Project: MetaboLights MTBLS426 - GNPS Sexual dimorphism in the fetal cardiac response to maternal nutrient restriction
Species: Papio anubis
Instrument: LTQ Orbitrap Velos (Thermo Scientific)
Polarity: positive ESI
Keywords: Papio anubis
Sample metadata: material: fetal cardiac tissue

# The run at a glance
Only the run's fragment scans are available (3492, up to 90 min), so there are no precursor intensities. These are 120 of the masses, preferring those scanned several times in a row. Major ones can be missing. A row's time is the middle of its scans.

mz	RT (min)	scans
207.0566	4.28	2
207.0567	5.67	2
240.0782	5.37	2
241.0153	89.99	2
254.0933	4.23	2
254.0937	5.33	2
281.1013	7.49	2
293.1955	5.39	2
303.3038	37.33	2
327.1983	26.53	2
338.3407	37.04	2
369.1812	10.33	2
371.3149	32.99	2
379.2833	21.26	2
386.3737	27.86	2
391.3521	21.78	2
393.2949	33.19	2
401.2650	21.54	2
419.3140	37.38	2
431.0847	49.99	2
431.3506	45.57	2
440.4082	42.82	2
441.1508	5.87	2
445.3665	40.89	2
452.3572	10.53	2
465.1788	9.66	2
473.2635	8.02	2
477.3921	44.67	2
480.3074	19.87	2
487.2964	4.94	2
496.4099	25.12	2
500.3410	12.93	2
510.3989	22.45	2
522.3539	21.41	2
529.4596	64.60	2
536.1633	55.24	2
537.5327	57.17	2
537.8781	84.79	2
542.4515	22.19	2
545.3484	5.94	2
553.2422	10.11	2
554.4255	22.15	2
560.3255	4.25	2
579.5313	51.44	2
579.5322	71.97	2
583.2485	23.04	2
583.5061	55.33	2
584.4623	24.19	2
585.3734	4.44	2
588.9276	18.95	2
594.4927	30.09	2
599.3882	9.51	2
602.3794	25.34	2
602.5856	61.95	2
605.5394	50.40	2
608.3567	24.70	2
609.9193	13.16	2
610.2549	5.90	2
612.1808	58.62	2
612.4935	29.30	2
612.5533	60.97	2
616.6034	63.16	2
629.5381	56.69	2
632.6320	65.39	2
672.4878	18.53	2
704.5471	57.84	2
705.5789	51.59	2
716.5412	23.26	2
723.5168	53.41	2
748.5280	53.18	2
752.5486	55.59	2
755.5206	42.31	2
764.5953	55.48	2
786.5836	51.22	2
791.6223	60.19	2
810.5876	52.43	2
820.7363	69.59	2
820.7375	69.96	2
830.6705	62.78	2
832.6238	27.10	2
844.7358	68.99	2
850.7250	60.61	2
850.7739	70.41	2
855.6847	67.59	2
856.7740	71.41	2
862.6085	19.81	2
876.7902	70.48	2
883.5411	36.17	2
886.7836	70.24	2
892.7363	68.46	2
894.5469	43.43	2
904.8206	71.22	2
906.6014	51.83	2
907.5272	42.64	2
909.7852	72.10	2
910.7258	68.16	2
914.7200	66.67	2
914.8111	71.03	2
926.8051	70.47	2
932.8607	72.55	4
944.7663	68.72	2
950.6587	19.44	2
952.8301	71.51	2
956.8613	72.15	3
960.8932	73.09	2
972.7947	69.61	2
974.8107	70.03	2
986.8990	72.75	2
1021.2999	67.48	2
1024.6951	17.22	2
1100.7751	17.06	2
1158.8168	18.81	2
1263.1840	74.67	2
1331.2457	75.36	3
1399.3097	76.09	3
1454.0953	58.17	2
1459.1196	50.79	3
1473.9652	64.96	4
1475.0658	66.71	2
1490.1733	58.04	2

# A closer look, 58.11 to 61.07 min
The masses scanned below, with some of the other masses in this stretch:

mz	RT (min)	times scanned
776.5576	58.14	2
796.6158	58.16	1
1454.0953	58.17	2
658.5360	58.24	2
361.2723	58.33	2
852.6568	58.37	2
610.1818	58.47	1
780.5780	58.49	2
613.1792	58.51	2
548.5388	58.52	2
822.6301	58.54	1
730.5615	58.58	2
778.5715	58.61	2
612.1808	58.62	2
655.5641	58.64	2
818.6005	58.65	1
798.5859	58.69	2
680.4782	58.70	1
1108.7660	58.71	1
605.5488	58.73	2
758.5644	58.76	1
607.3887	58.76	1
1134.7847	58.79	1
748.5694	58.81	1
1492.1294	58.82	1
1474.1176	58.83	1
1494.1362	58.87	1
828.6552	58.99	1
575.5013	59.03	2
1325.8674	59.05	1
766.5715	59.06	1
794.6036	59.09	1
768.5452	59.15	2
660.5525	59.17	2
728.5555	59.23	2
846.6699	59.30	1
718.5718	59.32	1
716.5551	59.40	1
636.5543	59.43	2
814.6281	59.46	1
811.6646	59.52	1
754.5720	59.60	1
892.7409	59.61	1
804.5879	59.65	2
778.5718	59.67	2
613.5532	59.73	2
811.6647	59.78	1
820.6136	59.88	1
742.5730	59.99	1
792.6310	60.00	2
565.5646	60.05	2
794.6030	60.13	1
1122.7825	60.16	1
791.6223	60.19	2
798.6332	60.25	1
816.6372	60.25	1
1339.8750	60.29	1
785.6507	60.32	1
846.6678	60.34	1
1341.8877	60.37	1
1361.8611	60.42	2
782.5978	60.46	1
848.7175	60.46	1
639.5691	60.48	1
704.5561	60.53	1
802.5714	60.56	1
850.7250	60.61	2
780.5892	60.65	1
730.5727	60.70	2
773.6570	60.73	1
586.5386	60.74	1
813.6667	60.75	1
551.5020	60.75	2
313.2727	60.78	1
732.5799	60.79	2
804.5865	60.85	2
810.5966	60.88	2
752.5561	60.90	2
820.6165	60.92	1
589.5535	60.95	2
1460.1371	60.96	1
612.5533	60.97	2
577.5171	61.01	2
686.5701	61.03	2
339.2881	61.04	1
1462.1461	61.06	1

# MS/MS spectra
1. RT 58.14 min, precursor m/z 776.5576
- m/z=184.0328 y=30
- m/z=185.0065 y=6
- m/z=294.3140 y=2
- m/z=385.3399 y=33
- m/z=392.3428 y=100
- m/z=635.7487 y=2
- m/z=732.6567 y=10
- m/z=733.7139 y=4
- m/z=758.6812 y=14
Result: Tentatively the lipid PE 40:5 (C45H80NO8P, [M+H-H2O]+). A better scan would help confirm this. (p = 0.67)

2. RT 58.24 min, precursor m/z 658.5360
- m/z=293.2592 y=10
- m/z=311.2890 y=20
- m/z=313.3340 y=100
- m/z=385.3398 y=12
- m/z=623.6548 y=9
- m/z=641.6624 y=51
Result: The ion is C41H72NO5+. (p = 0.97) Class: Glycerolipids. A better scan would help confirm this.

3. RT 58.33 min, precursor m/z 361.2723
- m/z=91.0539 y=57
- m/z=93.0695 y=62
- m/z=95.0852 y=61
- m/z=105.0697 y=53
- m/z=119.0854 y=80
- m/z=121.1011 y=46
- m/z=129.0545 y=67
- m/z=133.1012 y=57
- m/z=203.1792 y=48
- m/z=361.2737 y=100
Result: The ion is C23H37O3+. (p = 1.00).
Assigned peaks: 91.0539 C7H7+; 93.0695 C7H9+; 95.0852 C7H11+; 105.0697 C8H9+; 119.0854 C9H11+; 121.1011 C9H13+; 129.0545 C6H9O3+; 133.1012 C10H13+; 203.1792 C15H23+; 361.2737 C23H37O3+ precursor

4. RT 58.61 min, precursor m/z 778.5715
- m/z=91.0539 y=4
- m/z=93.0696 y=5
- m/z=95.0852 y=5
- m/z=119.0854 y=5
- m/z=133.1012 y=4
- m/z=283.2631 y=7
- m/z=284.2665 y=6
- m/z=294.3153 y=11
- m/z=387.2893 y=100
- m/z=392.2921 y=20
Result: The ion is C45H81NO7P+. (p = 1.00).
Assigned peaks: 91.0539 C7H7+; 93.0696 C7H9+; 95.0852 C7H11+; 119.0854 C9H11+; 133.1012 C10H13+; 283.2631 C18H35O2+; 294.3153 C20H40N+; 387.2893 C25H39O3+

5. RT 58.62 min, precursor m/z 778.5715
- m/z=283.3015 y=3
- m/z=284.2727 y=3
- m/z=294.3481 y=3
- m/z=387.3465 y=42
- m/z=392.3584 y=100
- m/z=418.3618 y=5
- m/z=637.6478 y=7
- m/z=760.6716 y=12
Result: The ion is C45H81NO7P+. (p = 0.98). Class: Glycerophospholipids. A better scan would help confirm this.
Assigned peaks: 387.3465 C23H47O4+

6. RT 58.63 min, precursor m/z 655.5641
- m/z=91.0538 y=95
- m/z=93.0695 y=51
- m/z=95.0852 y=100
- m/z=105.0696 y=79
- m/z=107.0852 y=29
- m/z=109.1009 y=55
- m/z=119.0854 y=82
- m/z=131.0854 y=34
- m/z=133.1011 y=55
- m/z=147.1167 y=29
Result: Ion C43H75O4+, likely [M+H-H2O]+ of C43H76O5; structure open. (p = 0.97). Class: Glycerolipids.
Assigned peaks: 91.0538 C7H7+; 93.0695 C7H9+; 95.0852 C7H11+; 105.0696 C8H9+; 107.0852 C8H11+; 109.1009 C8H13+; 119.0854 C9H11+; 131.0854 C10H11+; 133.1011 C10H13+; 147.1167 C11H15+

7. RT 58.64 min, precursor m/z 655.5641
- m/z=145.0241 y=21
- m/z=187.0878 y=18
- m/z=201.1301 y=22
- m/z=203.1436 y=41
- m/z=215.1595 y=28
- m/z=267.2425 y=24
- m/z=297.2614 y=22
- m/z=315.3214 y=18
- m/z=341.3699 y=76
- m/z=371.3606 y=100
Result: The ion is C43H75O4+. A better scan would help confirm this. Some main peaks are unassigned, so the spectrum may be mixed.

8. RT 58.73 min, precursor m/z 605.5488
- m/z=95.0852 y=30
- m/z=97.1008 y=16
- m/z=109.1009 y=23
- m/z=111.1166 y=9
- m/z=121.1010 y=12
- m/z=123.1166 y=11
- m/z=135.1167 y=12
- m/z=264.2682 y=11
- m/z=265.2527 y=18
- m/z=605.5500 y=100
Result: The ion is C39H73O4+. (p = 1.00). Class: Glycerolipids.
Assigned peaks: 95.0852 C7H11+; 97.1008 C7H13+; 109.1009 C8H13+; 111.1166 C8H15+; 121.1010 C9H13+; 123.1166 C9H15+; 135.1167 C10H15+; 265.2527 C18H33O+; 605.5500 C39H73O4+ precursor

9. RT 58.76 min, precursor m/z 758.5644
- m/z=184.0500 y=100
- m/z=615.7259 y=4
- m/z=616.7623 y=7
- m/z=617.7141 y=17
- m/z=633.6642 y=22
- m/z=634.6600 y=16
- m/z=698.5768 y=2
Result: Tentative composition C42H81NO8P+. (p = 0.55)

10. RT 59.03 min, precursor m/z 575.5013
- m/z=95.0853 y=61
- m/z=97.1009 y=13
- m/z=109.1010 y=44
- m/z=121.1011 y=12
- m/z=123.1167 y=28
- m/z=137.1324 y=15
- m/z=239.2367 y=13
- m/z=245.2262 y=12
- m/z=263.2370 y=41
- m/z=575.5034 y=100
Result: Ion C37H67O4+, likely [M+H-H2O]+ of C37H68O5; structure open. (p = 0.95). Class: Glycerolipids.
Assigned peaks: 95.0853 C7H11+; 97.1009 C7H13+; 109.1010 C8H13+; 121.1011 C9H13+; 123.1167 C9H15+; 137.1324 C10H17+; 239.2367 C16H31O+; 245.2262 C18H29+; 263.2370 C18H31O+; 575.5034 C37H67O4+ precursor

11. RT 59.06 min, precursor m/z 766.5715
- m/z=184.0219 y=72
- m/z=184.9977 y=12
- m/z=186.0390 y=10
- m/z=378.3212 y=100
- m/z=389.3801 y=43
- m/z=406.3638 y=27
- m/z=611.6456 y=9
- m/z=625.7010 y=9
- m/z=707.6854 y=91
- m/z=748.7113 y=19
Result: The ion is C44H81NO7P+. A better scan would help confirm this. Some main peaks are unassigned, so the spectrum may be mixed.

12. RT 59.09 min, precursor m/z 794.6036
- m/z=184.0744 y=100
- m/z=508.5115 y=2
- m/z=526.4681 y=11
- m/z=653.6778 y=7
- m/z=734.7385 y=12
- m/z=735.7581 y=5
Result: [M+H]+ of PC O-38:5, C46H84NO7P (rule-based lipid annotation).

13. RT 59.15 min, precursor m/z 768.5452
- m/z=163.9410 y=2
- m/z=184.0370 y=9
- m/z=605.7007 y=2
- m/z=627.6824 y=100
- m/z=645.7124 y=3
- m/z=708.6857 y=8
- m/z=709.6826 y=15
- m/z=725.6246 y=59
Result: Tentative composition C41H80NNaO8P+. A better scan would help confirm this. Some main peaks are unassigned, so the spectrum may be mixed.

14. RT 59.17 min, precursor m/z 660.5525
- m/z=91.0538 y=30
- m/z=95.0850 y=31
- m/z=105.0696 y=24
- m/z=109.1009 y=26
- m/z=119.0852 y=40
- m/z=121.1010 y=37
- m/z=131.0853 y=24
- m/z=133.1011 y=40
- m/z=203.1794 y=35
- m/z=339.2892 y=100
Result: The ion is C41H74NO5+. (p = 1.00). Class: Glycerolipids.
Assigned peaks: 91.0538 C7H7+; 95.0850 C7H11+; 105.0696 C8H9+; 109.1009 C8H13+; 119.0852 C9H11+; 121.1010 C9H13+; 131.0853 C10H11+; 133.1011 C10H13+; 203.1794 C15H23+; 339.2892 C21H39O3+

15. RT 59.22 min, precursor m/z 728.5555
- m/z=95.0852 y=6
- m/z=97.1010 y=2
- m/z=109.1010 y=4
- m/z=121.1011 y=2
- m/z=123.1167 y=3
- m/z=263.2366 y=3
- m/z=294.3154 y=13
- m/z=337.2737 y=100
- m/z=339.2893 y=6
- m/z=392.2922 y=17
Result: Ion C41H79NO7P+, likely [M+H]+ of C41H78NO7P; structure open. (p = 1.00). Class: Glycerophospholipids.
Assigned peaks: 95.0852 C7H11+; 109.1010 C8H13+; 294.3154 C20H40N+; 337.2737 C21H37O3+; 339.2893 C21H39O3+

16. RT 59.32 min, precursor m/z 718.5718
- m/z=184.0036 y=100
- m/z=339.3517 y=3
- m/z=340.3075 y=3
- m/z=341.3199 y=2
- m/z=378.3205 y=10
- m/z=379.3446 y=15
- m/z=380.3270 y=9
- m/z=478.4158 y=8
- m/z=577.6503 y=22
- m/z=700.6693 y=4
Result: Tentative composition C40H81NO7P+.

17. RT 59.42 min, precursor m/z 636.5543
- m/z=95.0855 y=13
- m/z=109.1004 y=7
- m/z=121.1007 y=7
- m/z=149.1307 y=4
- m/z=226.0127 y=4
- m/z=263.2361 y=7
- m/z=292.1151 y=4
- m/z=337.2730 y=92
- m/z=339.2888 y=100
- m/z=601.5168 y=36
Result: DG 18:1_18:2, C39H70O5, [M+NH4]+; diacylglycerol by its class-specific fragments. Chain lengths come from the fragments; sn-positions and double-bond positions are open.
Assigned peaks: 95.0855 C7H11+; 109.1004 C8H13+; 121.1007 C9H13+; 263.2361 C18H31O+; 337.2730 C21H37O3+; 339.2888 C21H39O3+; 601.5168 C39H69O4+ (H2O + NH3 lost)

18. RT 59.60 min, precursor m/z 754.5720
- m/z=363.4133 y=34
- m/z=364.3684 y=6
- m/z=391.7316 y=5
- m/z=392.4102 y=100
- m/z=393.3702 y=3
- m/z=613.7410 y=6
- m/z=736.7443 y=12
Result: The ion is C43H81NO7P+. A better scan would help confirm this. Some main peaks are unassigned, so the spectrum may be mixed.

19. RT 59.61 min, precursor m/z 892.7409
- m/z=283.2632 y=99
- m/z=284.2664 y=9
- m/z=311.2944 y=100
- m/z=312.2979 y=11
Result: [M+NH4]+ of C50H98O11; probably CCCCCCCCCCCCCCCCCC(=O)OCCOCCOCCOCCOCCOCCOCCOCCOC(=O)CCCCCCCCCCCCCCC or a near isomer. (p = 0.75). Class: Glycerolipids.
Assigned peaks: 283.2632 C18H35O2+; 311.2944 C20H39O2+

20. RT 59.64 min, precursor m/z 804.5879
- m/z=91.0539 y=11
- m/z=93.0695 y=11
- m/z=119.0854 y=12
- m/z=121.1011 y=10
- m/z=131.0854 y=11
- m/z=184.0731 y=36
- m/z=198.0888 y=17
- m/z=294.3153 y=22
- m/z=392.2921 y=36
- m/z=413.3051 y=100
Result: The ion is C47H83NO7P+. (p = 0.98).
Assigned peaks: 91.0539 C7H7+; 93.0695 C7H9+; 119.0854 C9H11+; 121.1011 C9H13+; 131.0854 C10H11+; 184.0731 C5H15NO4P+; 198.0888 C6H17NO4P+; 294.3153 C20H40N+; 413.3051 C27H41O3+

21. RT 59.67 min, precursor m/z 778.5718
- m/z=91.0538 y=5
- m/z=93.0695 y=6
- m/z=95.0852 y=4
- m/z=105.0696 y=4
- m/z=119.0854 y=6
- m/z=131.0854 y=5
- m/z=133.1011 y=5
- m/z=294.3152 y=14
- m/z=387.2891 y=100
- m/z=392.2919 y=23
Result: The ion is C45H81NO7P+. (p = 1.00). Class: Glycerophospholipids.
Assigned peaks: 91.0538 C7H7+; 93.0695 C7H9+; 95.0852 C7H11+; 105.0696 C8H9+; 119.0854 C9H11+; 131.0854 C10H11+; 133.1011 C10H13+; 294.3152 C20H40N+; 387.2891 C25H39O3+

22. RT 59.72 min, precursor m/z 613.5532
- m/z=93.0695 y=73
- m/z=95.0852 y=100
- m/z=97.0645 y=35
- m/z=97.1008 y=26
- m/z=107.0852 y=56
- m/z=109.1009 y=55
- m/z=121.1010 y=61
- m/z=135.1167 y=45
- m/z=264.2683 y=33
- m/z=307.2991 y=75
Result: Ranked ion formulas (unconfirmed): C41H73O3+ 0.71. If right, neutral C41H72O3, [M+H]+. Assuming C41H73O3+: peaks explained: 307.2991 C21H39O+, 135.1167 C10H15+, 121.1010 C9H13+, 109.1009 C8H13+, 107.0852 C8H11+, 97.1008 C7H13+, 97.0645 C6H9O+, 95.0852 C7H11+, 93.0695 C7H9+.

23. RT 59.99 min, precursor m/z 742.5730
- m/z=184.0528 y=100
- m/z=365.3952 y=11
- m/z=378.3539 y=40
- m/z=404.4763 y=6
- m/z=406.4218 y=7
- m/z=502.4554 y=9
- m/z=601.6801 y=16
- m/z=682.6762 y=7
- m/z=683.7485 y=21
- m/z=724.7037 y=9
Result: Tentatively the lipid PC O-34:3 (C42H80NO7P, [M+H]+). (p = 0.55)

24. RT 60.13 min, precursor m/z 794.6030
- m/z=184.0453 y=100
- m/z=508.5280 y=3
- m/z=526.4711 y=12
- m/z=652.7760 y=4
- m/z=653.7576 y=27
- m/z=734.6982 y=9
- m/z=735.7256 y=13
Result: Tentative composition C46H85NO7P+.

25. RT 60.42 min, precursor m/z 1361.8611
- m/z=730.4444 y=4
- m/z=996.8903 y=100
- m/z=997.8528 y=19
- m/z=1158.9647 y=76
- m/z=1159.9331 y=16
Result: [M+Na]+ of C68H126N2O23; a weak lead is CCCCCCCCCCCCCC=CC(O)C(COC1OC(CO)C(OC2OC(CO)C(OC3OC(CO)C(O)C(O)C3NC(C)=O)C(OC3OC(CO)C(O)C(O)C3O)C2O)C(O)C1O)NC(=O)CCCCCCCCCCCCCCCCCCCCCCC or something close to it. A better scan would help confirm this. (p = 0.51)

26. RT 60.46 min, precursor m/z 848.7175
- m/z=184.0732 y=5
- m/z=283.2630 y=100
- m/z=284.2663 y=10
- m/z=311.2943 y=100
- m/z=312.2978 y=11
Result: [M+NH4]+ of C48H94O10; probably CCCCCCCCCCCCCCCCCC(=O)OCCOCCOCCOCCOCCOCCOCCOC(=O)CCCCCCCCCCCCCCC or a near isomer. (p = 0.75). Class: Glycerolipids.
Assigned peaks: 283.2630 C18H35O2+; 311.2943 C20H39O2+

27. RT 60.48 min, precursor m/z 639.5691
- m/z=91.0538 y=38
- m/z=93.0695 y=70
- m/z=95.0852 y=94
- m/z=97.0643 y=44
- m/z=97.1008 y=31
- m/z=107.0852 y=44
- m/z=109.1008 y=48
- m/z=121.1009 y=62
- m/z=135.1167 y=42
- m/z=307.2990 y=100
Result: Tentative composition C43H75O3+.
Assigned peaks: 91.0538 C7H7+; 93.0695 C7H9+; 95.0852 C7H11+; 97.0643 C6H9O+; 97.1008 C7H13+; 107.0852 C8H11+; 109.1008 C8H13+; 121.1009 C9H13+; 135.1167 C10H15+; 307.2990 C21H39O+

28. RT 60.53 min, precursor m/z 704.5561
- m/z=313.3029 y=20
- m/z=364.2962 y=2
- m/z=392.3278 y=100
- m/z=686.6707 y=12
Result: Tentative composition C39H79NO7P+. A better scan would help confirm this. (p = 0.76).
Assigned peaks: 392.3278 C21H47NO3P+

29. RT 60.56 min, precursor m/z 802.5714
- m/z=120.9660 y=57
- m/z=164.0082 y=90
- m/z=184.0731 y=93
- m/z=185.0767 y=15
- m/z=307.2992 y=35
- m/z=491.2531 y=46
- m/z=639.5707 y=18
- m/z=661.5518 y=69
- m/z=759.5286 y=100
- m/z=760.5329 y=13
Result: Tentative composition C45H82NNaO7P+. (p = 0.88). Class: Glycerophospholipids.
Assigned peaks: 164.0082 C2H8NNaO4P+; 307.2992 C21H39O+; 491.2531 C25H41NaO6P+; 661.5518 C43H74NaO3+; 759.5286 C43H77NaO7P+ (C2H5N lost)

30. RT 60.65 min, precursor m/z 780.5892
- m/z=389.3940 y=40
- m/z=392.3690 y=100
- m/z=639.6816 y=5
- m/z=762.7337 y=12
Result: Tentative composition C45H83NO7P+.

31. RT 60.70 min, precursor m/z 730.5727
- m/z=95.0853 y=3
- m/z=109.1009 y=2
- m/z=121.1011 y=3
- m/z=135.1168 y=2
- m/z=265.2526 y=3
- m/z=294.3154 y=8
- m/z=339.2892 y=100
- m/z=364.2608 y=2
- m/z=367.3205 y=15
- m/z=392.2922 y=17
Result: The ion is C41H81NO7P+. (p = 0.99). Class: Glycerophospholipids.
Assigned peaks: 294.3154 C20H40N+; 339.2892 C21H39O3+; 367.3205 C23H43O3+

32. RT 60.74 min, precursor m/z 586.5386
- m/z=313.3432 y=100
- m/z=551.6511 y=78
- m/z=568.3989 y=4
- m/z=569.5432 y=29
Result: Tentative composition C35H72NO5+. A better scan would help confirm this. Some main peaks are unassigned, so the spectrum may be mixed.

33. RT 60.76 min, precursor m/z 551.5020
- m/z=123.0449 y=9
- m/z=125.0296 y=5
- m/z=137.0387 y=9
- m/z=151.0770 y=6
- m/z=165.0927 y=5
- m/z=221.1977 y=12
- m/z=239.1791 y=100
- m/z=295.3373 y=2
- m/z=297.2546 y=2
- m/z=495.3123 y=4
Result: The ion is C35H67O4+. (p = 0.98). Class: Glycerolipids. A better scan would help confirm this.
Assigned peaks: 239.1791 C18H23+

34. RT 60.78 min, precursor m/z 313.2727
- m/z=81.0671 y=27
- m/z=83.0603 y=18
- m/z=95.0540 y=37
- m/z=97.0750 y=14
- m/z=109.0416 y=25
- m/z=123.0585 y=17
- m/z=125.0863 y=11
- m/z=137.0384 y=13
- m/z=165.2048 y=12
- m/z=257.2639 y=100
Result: The ion is C19H37O3+. A better scan would help confirm this. Some main peaks are unassigned, so the spectrum may be mixed.

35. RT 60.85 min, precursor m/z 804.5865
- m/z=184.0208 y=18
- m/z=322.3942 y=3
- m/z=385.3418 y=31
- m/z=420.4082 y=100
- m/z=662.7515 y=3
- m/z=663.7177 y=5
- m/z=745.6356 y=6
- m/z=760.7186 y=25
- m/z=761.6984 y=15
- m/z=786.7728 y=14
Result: The ion is C47H83NO7P+. A better scan would help confirm this. Some main peaks are unassigned, so the spectrum may be mixed.

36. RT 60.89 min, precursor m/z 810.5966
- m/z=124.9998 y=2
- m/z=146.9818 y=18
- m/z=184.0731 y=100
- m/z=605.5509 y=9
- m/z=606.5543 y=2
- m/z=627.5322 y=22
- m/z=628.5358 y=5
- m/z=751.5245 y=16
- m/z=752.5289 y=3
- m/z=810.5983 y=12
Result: The ion is C44H86NNaO8P+. (p = 0.95). Class: Glycerophospholipids.
Assigned peaks: 146.9818 C2H5NaO4P+; 751.5245 C41H77NaO8P+ (C3H9N lost); 810.5983 C44H86NNaO8P+ precursor

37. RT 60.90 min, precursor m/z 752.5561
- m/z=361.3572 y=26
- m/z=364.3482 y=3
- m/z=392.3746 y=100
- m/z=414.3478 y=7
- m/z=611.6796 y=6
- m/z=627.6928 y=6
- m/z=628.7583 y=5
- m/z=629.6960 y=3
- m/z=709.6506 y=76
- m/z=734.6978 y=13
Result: Tentative composition C43H79NO7P+. A better scan would help confirm this. Some main peaks are unassigned, so the spectrum may be mixed.

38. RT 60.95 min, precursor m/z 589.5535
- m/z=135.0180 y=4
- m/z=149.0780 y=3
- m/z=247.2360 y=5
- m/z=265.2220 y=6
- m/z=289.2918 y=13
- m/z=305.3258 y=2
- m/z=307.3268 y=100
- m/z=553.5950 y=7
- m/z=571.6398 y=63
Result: The ion is C39H73O3+. A better scan would help confirm this. Some main peaks are unassigned, so the spectrum may be mixed.

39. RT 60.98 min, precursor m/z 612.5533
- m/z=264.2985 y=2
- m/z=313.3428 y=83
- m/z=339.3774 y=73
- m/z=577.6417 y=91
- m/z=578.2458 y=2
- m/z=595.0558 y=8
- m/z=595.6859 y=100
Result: Tentative composition C37H74NO5+. Some main peaks are unassigned, so the spectrum may be mixed.

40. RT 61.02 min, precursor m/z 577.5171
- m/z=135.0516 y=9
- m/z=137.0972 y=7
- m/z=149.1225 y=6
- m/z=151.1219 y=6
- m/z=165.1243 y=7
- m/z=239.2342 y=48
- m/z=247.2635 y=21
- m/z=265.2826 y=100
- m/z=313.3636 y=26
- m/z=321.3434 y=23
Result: Tentative composition C37H69O4+. Some main peaks are unassigned, so the spectrum may be mixed.

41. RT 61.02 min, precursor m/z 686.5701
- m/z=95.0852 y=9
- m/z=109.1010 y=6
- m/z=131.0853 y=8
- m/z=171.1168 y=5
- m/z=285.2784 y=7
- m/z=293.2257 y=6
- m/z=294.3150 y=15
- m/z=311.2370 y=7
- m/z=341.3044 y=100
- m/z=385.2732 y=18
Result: Level 3: DG 18:0_22:6 | C43H72O5 | [M+NH4]+.
Assigned peaks: 95.0852 C7H11+; 109.1010 C8H13+; 131.0853 C10H11+; 171.1168 C13H15+; 285.2784 C18H37O2+; 293.2257 C22H29+; 294.3150 C20H40N+; 311.2370 C22H31O+; 341.3044 C21H41O3+; 385.2732 C25H37O3+

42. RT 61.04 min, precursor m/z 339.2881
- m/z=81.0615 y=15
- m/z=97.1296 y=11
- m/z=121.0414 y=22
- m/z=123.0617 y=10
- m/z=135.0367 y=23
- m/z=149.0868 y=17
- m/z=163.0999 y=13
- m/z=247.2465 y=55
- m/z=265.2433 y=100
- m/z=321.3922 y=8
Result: The ion is C21H39O3+. A better scan would help confirm this. Some main peaks are unassigned, so the spectrum may be mixed.

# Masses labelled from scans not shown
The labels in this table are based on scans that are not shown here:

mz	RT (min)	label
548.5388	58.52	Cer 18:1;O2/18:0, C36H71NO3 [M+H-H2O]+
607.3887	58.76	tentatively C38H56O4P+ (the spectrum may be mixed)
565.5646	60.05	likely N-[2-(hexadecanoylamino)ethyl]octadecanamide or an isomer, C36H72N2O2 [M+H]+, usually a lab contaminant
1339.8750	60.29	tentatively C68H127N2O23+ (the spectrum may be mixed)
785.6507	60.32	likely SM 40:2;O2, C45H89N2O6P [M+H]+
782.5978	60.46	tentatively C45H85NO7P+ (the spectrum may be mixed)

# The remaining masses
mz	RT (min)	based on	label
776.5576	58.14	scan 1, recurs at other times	tentatively PE 40:5, C45H80NO8P [M+H-H2O]+ (perhaps background, or a peak's tail)
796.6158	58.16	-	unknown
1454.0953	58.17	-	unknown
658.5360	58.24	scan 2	probably C41H72NO5+
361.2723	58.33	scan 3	C23H37O3+
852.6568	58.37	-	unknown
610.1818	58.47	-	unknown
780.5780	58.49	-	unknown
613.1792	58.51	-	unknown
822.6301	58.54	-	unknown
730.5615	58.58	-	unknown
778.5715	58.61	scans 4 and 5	C45H81NO7P+
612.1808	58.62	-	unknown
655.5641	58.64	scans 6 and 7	probably C43H76O5 [M+H-H2O]+
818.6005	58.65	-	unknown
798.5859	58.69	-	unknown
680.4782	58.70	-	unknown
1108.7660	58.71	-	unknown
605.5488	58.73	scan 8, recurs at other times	C39H73O4+ (perhaps background, or a peak's tail)
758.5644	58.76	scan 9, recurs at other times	tentatively C42H81NO8P+ (perhaps background, or a peak's tail)
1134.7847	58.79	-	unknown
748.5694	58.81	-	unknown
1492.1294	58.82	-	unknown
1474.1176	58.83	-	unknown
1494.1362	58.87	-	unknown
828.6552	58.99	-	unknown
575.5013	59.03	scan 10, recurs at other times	probably C37H68O5 [M+H-H2O]+ (perhaps background, or a peak's tail)
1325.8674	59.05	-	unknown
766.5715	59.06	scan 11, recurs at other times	probably C44H81NO7P+ (the spectrum may be mixed) (perhaps background, or a peak's tail)
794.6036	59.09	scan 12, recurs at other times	PC O-38:5, C46H84NO7P [M+H]+ (perhaps background, or a peak's tail)
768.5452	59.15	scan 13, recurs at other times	tentatively C41H80NNaO8P+ (the spectrum may be mixed) (perhaps background, or a peak's tail)
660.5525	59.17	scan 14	C41H74NO5+
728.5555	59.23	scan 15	probably C41H78NO7P [M+H]+
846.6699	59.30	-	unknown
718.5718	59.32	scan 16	tentatively C40H81NO7P+
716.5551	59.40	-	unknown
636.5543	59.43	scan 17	DG 18:1_18:2, C39H70O5 [M+NH4]+
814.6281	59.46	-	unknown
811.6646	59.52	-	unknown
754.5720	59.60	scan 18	probably C43H81NO7P+ (the spectrum may be mixed)
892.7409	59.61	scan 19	likely CCCCCCCCCCCCCCCCCC(=O)OCCOCCOCCOCCOCCOCCOCCOCCOC(=O)CCCCCCCCCCCCCCC or an isomer, C50H98O11 [M+NH4]+, usually a lab contaminant
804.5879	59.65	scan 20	C47H83NO7P+
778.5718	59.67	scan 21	C45H81NO7P+
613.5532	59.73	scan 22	unknown
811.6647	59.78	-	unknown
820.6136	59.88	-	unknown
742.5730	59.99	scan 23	tentatively PC O-34:3, C42H80NO7P [M+H]+
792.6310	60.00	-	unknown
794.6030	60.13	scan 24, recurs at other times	tentatively C46H85NO7P+ (perhaps background, or a peak's tail)
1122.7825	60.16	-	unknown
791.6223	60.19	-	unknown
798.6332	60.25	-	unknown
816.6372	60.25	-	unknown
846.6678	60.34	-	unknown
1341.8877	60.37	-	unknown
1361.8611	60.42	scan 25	tentatively CCCCCCCCCCCCCC=CC(O)C(COC1OC(CO)C(OC2OC(CO)C(OC3OC(CO)C(O)C(O)C3NC(C)=O)C(OC3OC(CO)C(O)C(O)C3O)C2O)C(O)C1O)NC(=O)CCCCCCCCCCCCCCCCCCCCCCC or an isomer, C68H126N2O23 [M+Na]+
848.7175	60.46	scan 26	likely CCCCCCCCCCCCCCCCCC(=O)OCCOCCOCCOCCOCCOCCOCCOC(=O)CCCCCCCCCCCCCCC or an isomer, C48H94O10 [M+NH4]+, usually a lab contaminant
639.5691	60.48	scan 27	tentatively C43H75O3+
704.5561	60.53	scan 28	tentatively C39H79NO7P+
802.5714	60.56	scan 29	tentatively C45H82NNaO7P+
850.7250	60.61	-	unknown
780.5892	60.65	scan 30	tentatively C45H83NO7P+
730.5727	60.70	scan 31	C41H81NO7P+
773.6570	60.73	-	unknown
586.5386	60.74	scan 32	tentatively C35H72NO5+ (the spectrum may be mixed)
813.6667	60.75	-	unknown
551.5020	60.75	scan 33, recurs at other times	probably C35H67O4+ (perhaps background, or a peak's tail)
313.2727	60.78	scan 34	probably C19H37O3+ (the spectrum may be mixed)
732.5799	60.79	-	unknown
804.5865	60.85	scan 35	probably C47H83NO7P+ (the spectrum may be mixed)
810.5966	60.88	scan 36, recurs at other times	C44H86NNaO8P+ (perhaps background, or a peak's tail)
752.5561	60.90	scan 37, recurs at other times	tentatively C43H79NO7P+ (the spectrum may be mixed) (perhaps background, or a peak's tail)
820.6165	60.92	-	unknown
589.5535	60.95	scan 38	probably C39H73O3+ (the spectrum may be mixed)
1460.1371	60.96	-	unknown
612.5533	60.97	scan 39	tentatively C37H74NO5+ (the spectrum may be mixed)
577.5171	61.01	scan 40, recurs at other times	tentatively C37H69O4+ (the spectrum may be mixed) (perhaps background, or a peak's tail)
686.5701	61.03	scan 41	DG 18:0_22:6, C43H72O5 [M+NH4]+
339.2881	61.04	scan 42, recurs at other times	probably C21H39O3+ (the spectrum may be mixed) (perhaps background, or a peak's tail)
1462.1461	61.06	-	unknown